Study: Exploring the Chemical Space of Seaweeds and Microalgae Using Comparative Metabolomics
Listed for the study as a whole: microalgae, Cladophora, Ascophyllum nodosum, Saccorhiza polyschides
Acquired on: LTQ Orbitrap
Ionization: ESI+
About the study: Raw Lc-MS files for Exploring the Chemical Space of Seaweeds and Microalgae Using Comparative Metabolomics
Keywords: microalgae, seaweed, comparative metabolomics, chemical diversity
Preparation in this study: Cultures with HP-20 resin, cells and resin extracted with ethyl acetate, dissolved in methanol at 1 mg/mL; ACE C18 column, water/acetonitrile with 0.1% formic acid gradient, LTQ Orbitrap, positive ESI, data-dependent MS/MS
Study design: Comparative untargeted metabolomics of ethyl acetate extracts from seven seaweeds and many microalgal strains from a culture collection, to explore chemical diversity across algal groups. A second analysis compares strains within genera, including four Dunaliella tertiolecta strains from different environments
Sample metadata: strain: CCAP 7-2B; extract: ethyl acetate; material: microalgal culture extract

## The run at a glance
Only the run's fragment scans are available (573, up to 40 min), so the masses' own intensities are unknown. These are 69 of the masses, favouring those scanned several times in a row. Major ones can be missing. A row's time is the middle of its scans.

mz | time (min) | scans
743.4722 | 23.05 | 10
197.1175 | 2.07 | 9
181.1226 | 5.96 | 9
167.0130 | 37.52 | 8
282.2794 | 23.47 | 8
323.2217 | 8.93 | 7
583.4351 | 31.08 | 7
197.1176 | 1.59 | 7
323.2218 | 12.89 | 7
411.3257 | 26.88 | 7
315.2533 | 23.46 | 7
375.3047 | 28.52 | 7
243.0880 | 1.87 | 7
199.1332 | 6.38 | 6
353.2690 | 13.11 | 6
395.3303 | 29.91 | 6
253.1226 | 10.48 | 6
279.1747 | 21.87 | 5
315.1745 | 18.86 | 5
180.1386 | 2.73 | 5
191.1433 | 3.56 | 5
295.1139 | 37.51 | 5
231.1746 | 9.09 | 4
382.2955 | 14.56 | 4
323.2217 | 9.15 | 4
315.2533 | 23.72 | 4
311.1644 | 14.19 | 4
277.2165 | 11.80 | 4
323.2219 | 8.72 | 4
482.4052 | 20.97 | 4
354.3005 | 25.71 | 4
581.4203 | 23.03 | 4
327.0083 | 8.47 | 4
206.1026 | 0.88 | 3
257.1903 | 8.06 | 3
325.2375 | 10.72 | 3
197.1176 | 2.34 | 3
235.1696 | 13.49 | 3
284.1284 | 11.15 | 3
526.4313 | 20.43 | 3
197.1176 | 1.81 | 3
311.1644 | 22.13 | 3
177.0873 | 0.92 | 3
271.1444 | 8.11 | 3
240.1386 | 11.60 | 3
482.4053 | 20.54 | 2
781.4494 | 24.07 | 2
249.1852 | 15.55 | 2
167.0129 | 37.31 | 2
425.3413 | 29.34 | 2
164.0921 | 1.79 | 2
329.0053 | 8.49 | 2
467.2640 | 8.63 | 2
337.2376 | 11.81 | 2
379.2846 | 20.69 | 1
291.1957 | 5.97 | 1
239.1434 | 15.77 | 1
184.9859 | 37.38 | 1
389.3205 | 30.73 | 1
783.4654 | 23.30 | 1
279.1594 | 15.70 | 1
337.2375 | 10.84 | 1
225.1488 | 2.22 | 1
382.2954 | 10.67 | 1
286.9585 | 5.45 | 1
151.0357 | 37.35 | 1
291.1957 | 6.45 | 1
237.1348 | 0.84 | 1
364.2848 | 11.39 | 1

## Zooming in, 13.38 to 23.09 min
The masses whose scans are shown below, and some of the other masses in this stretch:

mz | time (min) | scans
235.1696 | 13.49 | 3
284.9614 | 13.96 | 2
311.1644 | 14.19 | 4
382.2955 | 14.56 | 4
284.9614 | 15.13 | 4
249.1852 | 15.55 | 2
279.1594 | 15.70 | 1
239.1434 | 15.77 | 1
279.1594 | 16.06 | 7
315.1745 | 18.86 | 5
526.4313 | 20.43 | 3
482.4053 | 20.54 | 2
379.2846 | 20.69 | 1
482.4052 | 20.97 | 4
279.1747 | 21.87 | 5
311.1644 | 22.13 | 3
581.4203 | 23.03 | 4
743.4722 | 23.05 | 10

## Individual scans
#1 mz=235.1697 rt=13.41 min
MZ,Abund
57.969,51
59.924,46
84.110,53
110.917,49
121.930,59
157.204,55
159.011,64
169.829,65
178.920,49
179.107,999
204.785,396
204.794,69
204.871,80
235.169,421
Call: Ion formula probably C15H23O2+. This scan alone may not settle the call.
Peaks:
179.107 C11H15O2+
235.169 C15H23O2+ precursor

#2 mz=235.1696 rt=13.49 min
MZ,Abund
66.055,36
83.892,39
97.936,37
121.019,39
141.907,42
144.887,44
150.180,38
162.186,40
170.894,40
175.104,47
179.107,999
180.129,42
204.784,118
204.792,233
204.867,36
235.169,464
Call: Ion formula probably C15H23O2+.
Peaks:
179.107 C11H15O2+
235.169 C15H23O2+ precursor

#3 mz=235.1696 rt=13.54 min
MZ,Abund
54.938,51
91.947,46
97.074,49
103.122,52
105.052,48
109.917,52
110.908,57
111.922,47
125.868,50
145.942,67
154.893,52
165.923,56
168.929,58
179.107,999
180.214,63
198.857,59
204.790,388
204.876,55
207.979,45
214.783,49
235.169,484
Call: Ion formula probably C15H23O2+. This scan alone may not settle the call.
Peaks:
179.107 C11H15O2+
235.169 C15H23O2+ precursor

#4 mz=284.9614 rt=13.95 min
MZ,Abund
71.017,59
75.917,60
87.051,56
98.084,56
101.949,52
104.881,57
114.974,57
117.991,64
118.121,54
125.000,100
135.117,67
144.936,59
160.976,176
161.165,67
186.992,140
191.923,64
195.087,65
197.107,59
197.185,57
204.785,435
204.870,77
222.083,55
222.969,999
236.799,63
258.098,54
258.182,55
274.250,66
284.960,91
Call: [M+H]+ of C6H12Cl3O4P; best candidate, uncertain: Tris(2-chloroethyl) phosphate, O=P(OCCCl)(OCCCl)OCCCl. Likely class: Organic phosphoric acids and derivatives.
Ranked candidates for C6H12Cl3O4P [M+H]+:
Tris(2-chloroethyl) phosphate, O=P(OCCCl)(OCCCl)OCCCl (0.61)
not listed (0.39)

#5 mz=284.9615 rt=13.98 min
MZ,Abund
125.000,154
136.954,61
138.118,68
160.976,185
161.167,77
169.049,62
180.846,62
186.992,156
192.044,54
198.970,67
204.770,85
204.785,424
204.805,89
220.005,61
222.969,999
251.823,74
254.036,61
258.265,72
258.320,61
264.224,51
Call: Likely Tris(2-chloroethyl) phosphate, O=P(OCCCl)(OCCCl)OCCCl (C6H12Cl3O4P, [M+H]+). Likely class: Organic phosphoric acids and derivatives. This scan alone may not settle the call.
Ranked candidates for C6H12Cl3O4P [M+H]+:
Tris(2-chloroethyl) phosphate, O=P(OCCCl)(OCCCl)OCCCl (0.85)
not listed (0.15)

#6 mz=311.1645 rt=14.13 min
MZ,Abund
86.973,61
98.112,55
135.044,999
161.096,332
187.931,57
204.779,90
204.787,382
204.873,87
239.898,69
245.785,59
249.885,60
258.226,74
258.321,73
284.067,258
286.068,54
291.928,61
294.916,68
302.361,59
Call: Tentatively Avobenzone, COc1ccc(C(=O)CC(=O)c2ccc(C(C)(C)C)cc2)cc1 or a related isomer (C20H22O3, [M+H]+). Likely class: Linear 1,3-diarylpropanoids. This scan alone may not settle the call.
Peaks:
135.044 C8H7O2+
161.096 C11H13O+
Ranked candidates for C20H22O3 [M+H]+:
Avobenzone, COc1ccc(C(=O)CC(=O)c2ccc(C(C)(C)C)cc2)cc1 (0.31)
not listed (0.69)

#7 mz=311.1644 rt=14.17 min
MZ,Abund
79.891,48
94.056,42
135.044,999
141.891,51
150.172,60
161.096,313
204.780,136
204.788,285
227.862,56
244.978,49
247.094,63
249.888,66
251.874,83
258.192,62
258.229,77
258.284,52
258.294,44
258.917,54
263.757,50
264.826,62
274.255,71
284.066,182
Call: Tentatively Avobenzone, COc1ccc(C(=O)CC(=O)c2ccc(C(C)(C)C)cc2)cc1 or a related isomer (C20H22O3, [M+H]+). Likely class: Linear 1,3-diarylpropanoids. This scan alone may not settle the call.
Peaks:
135.044 C8H7O2+
161.096 C11H13O+
Ranked candidates for C20H22O3 [M+H]+:
Avobenzone, COc1ccc(C(=O)CC(=O)c2ccc(C(C)(C)C)cc2)cc1 (0.31)
not listed (0.69)

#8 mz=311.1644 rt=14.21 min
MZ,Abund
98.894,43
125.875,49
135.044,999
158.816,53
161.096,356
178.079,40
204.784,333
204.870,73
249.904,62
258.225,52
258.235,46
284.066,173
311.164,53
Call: Likely Avobenzone, COc1ccc(C(=O)CC(=O)c2ccc(C(C)(C)C)cc2)cc1 (C20H22O3, [M+H]+).
Peaks:
135.044 C8H7O2+ methylenedioxybenzyl or methoxybenzoyl
161.096 C11H13O+ from *C(=O)c1ccc(C(C)(C)C)cc1
311.164 C20H23O3+ precursor
Ranked candidates for C20H22O3 [M+H]+:
Avobenzone, COc1ccc(C(=O)CC(=O)c2ccc(C(C)(C)C)cc2)cc1 (0.89)
not listed (0.11)

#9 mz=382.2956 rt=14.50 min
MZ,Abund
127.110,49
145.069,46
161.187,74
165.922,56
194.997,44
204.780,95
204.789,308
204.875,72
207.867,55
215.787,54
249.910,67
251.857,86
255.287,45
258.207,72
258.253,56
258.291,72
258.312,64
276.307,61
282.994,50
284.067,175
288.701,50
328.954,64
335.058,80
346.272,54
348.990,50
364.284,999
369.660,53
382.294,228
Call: Ion formula C22H40NO4+; adduct and structure open.
Peaks:
258.207 C14H28NO3+
364.284 C22H38NO3+
382.294 C22H40NO4+ precursor

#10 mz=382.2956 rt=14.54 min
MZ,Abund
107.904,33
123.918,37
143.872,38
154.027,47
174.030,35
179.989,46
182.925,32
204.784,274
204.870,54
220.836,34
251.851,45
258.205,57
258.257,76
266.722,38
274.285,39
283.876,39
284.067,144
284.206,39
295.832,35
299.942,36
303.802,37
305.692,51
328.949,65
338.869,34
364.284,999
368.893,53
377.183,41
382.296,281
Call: Ion formula probably C22H40NO4+.
Peaks:
364.284 C22H38NO3+
382.296 C22H40NO4+ precursor

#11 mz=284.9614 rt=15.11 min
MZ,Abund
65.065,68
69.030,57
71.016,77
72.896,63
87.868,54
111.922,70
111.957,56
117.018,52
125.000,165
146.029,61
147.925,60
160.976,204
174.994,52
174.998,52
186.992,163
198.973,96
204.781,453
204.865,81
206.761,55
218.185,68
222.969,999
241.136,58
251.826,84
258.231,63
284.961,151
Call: [M+H]+ of C6H12Cl3O4P; best candidate, uncertain: Tris(2-chloroethyl) phosphate, O=P(OCCCl)(OCCCl)OCCCl. This scan alone may not settle the call.
Ranked candidates for C6H12Cl3O4P [M+H]+:
Tris(2-chloroethyl) phosphate, O=P(OCCCl)(OCCCl)OCCCl (0.58)
not listed (0.42)

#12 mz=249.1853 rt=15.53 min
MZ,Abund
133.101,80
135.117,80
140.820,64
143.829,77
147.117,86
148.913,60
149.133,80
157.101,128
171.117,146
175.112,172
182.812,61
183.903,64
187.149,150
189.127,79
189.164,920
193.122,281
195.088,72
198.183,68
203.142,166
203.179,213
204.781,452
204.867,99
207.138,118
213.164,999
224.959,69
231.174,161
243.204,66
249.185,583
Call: C16H25O2+; most likely C16H24O2 as [M+H]+. No structure assigned.
Peaks:
133.101 C10H13+
135.117 C10H15+
147.117 C11H15+
149.133 C11H17+
171.117 C13H15+
175.112 C12H15O+
187.149 C14H19+
189.127 C13H17O+
189.164 C14H21+
193.122 C12H17O2+
203.142 C14H19O+
203.179 C15H23+
207.138 C13H19O2+
213.164 C16H21+
231.174 C16H23O+
249.185 C16H25O2+ precursor

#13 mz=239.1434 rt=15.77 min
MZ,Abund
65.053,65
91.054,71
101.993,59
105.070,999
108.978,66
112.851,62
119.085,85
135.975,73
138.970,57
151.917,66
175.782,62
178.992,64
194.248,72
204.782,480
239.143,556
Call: C17H19O+; most likely C17H18O as [M+H]+. No structure assigned. This scan alone may not settle the call.
Peaks:
91.054 C7H7+
105.070 C8H9+
119.085 C9H11+
239.143 C17H19O+ precursor

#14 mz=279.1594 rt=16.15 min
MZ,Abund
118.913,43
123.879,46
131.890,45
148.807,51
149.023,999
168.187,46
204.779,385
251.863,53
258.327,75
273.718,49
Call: C16H23O4+; most likely C16H22O4 as [M+H]+. No structure assigned.
Peaks:
149.023 C8H5O3+
Ranked candidates for C16H22O4 [M+H]+:
Octyl hydrogen phthalate, CCCCCCCCOC(=O)c1ccccc1C(=O)O (0.12)
Diisobutyl phthalate, CC(C)COC(=O)c1ccccc1C(=O)OCC(C)C (0.03)
Dibutyl phthalate, CCCCOC(=O)c1ccccc1C(=O)OCCCC (0.03)
not listed (0.82)

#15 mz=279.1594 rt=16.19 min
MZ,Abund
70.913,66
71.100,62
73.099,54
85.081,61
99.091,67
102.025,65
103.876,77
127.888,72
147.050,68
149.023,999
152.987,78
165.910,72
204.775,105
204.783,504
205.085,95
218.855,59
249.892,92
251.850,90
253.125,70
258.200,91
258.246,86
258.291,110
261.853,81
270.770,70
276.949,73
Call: Tentatively Dibutyl phthalate, CCCCOC(=O)c1ccccc1C(=O)OCCCC or a related isomer (C16H22O4, [M+H]+).
Peaks:
149.023 C8H5O3+
205.085 C12H13O3+
Ranked candidates for C16H22O4 [M+H]+:
Dibutyl phthalate, CCCCOC(=O)c1ccccc1C(=O)OCCCC (0.25)
Butyl isobutyl phthalate, CCCCOC(=O)c1ccccc1C(=O)OCC(C)C (0.06)
Diisobutyl phthalate, CC(C)COC(=O)c1ccccc1C(=O)OCC(C)C (0.04)
not listed (0.65)

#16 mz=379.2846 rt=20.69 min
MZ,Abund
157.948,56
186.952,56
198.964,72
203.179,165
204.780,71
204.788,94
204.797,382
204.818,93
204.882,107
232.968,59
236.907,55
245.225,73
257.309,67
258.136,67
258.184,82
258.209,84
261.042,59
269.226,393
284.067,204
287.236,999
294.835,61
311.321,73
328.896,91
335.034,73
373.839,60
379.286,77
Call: Ion formula probably C23H39O4+.
Peaks:
203.179 C15H23+
269.226 C20H29+
287.236 C20H31O+
379.286 C23H39O4+ precursor

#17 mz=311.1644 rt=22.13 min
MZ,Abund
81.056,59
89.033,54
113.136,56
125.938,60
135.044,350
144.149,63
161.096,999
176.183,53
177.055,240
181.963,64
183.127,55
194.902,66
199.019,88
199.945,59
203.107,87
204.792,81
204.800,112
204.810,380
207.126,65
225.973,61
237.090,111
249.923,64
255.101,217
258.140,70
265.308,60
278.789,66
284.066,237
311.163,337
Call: [M+H]+ of C20H22O3; best candidate, uncertain: Avobenzone, COc1ccc(C(=O)CC(=O)c2ccc(C(C)(C)C)cc2)cc1. Likely class: Linear 1,3-diarylpropanoids.
Peaks:
135.044 C8H7O2+
161.096 C11H13O+
177.055 C10H9O3+
203.107 C13H15O2+
237.090 C16H13O2+
255.101 C16H15O3+
311.163 C20H23O3+ precursor
Ranked candidates for C20H22O3 [M+H]+:
Avobenzone, COc1ccc(C(=O)CC(=O)c2ccc(C(C)(C)C)cc2)cc1 (0.58)
not listed (0.42)

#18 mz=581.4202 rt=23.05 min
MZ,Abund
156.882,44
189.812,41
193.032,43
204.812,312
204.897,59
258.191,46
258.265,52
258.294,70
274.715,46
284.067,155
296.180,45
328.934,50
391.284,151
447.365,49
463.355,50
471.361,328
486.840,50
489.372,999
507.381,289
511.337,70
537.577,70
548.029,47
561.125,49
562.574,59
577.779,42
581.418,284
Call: Ion formula probably C37H57O5+.
Peaks:
391.284 C24H39O4+
471.361 C34H47O+
489.372 C34H49O2+
581.418 C37H57O5+ precursor

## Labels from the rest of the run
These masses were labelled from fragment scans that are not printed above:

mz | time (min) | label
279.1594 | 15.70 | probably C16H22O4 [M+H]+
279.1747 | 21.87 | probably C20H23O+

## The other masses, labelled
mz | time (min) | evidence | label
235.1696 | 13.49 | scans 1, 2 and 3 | tentatively C15H23O2+
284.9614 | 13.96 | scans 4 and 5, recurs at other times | likely Tris(2-chloroethyl) phosphate, C6H12Cl3O4P [M+H]+, usually a lab contaminant (perhaps background, or a peak's tail)
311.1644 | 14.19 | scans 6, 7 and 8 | likely Avobenzone, C20H22O3 [M+H]+
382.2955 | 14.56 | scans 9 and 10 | C22H40NO4+
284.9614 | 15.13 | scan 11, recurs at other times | tentatively Tris(2-chloroethyl) phosphate, C6H12Cl3O4P [M+H]+, usually a lab contaminant (perhaps background, or a peak's tail)
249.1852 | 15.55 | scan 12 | probably C16H24O2 [M+H]+
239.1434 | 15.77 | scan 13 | probably C17H18O [M+H]+
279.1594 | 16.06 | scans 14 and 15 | tentatively Dibutyl phthalate or an isomer, C16H22O4 [M+H]+, usually a lab contaminant
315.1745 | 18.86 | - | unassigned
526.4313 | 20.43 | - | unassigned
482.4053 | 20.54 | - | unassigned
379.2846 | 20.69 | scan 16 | tentatively C23H39O4+
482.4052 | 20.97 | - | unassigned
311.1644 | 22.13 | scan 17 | tentatively Avobenzone, C20H22O3 [M+H]+
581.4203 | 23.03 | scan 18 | tentatively C37H57O5+
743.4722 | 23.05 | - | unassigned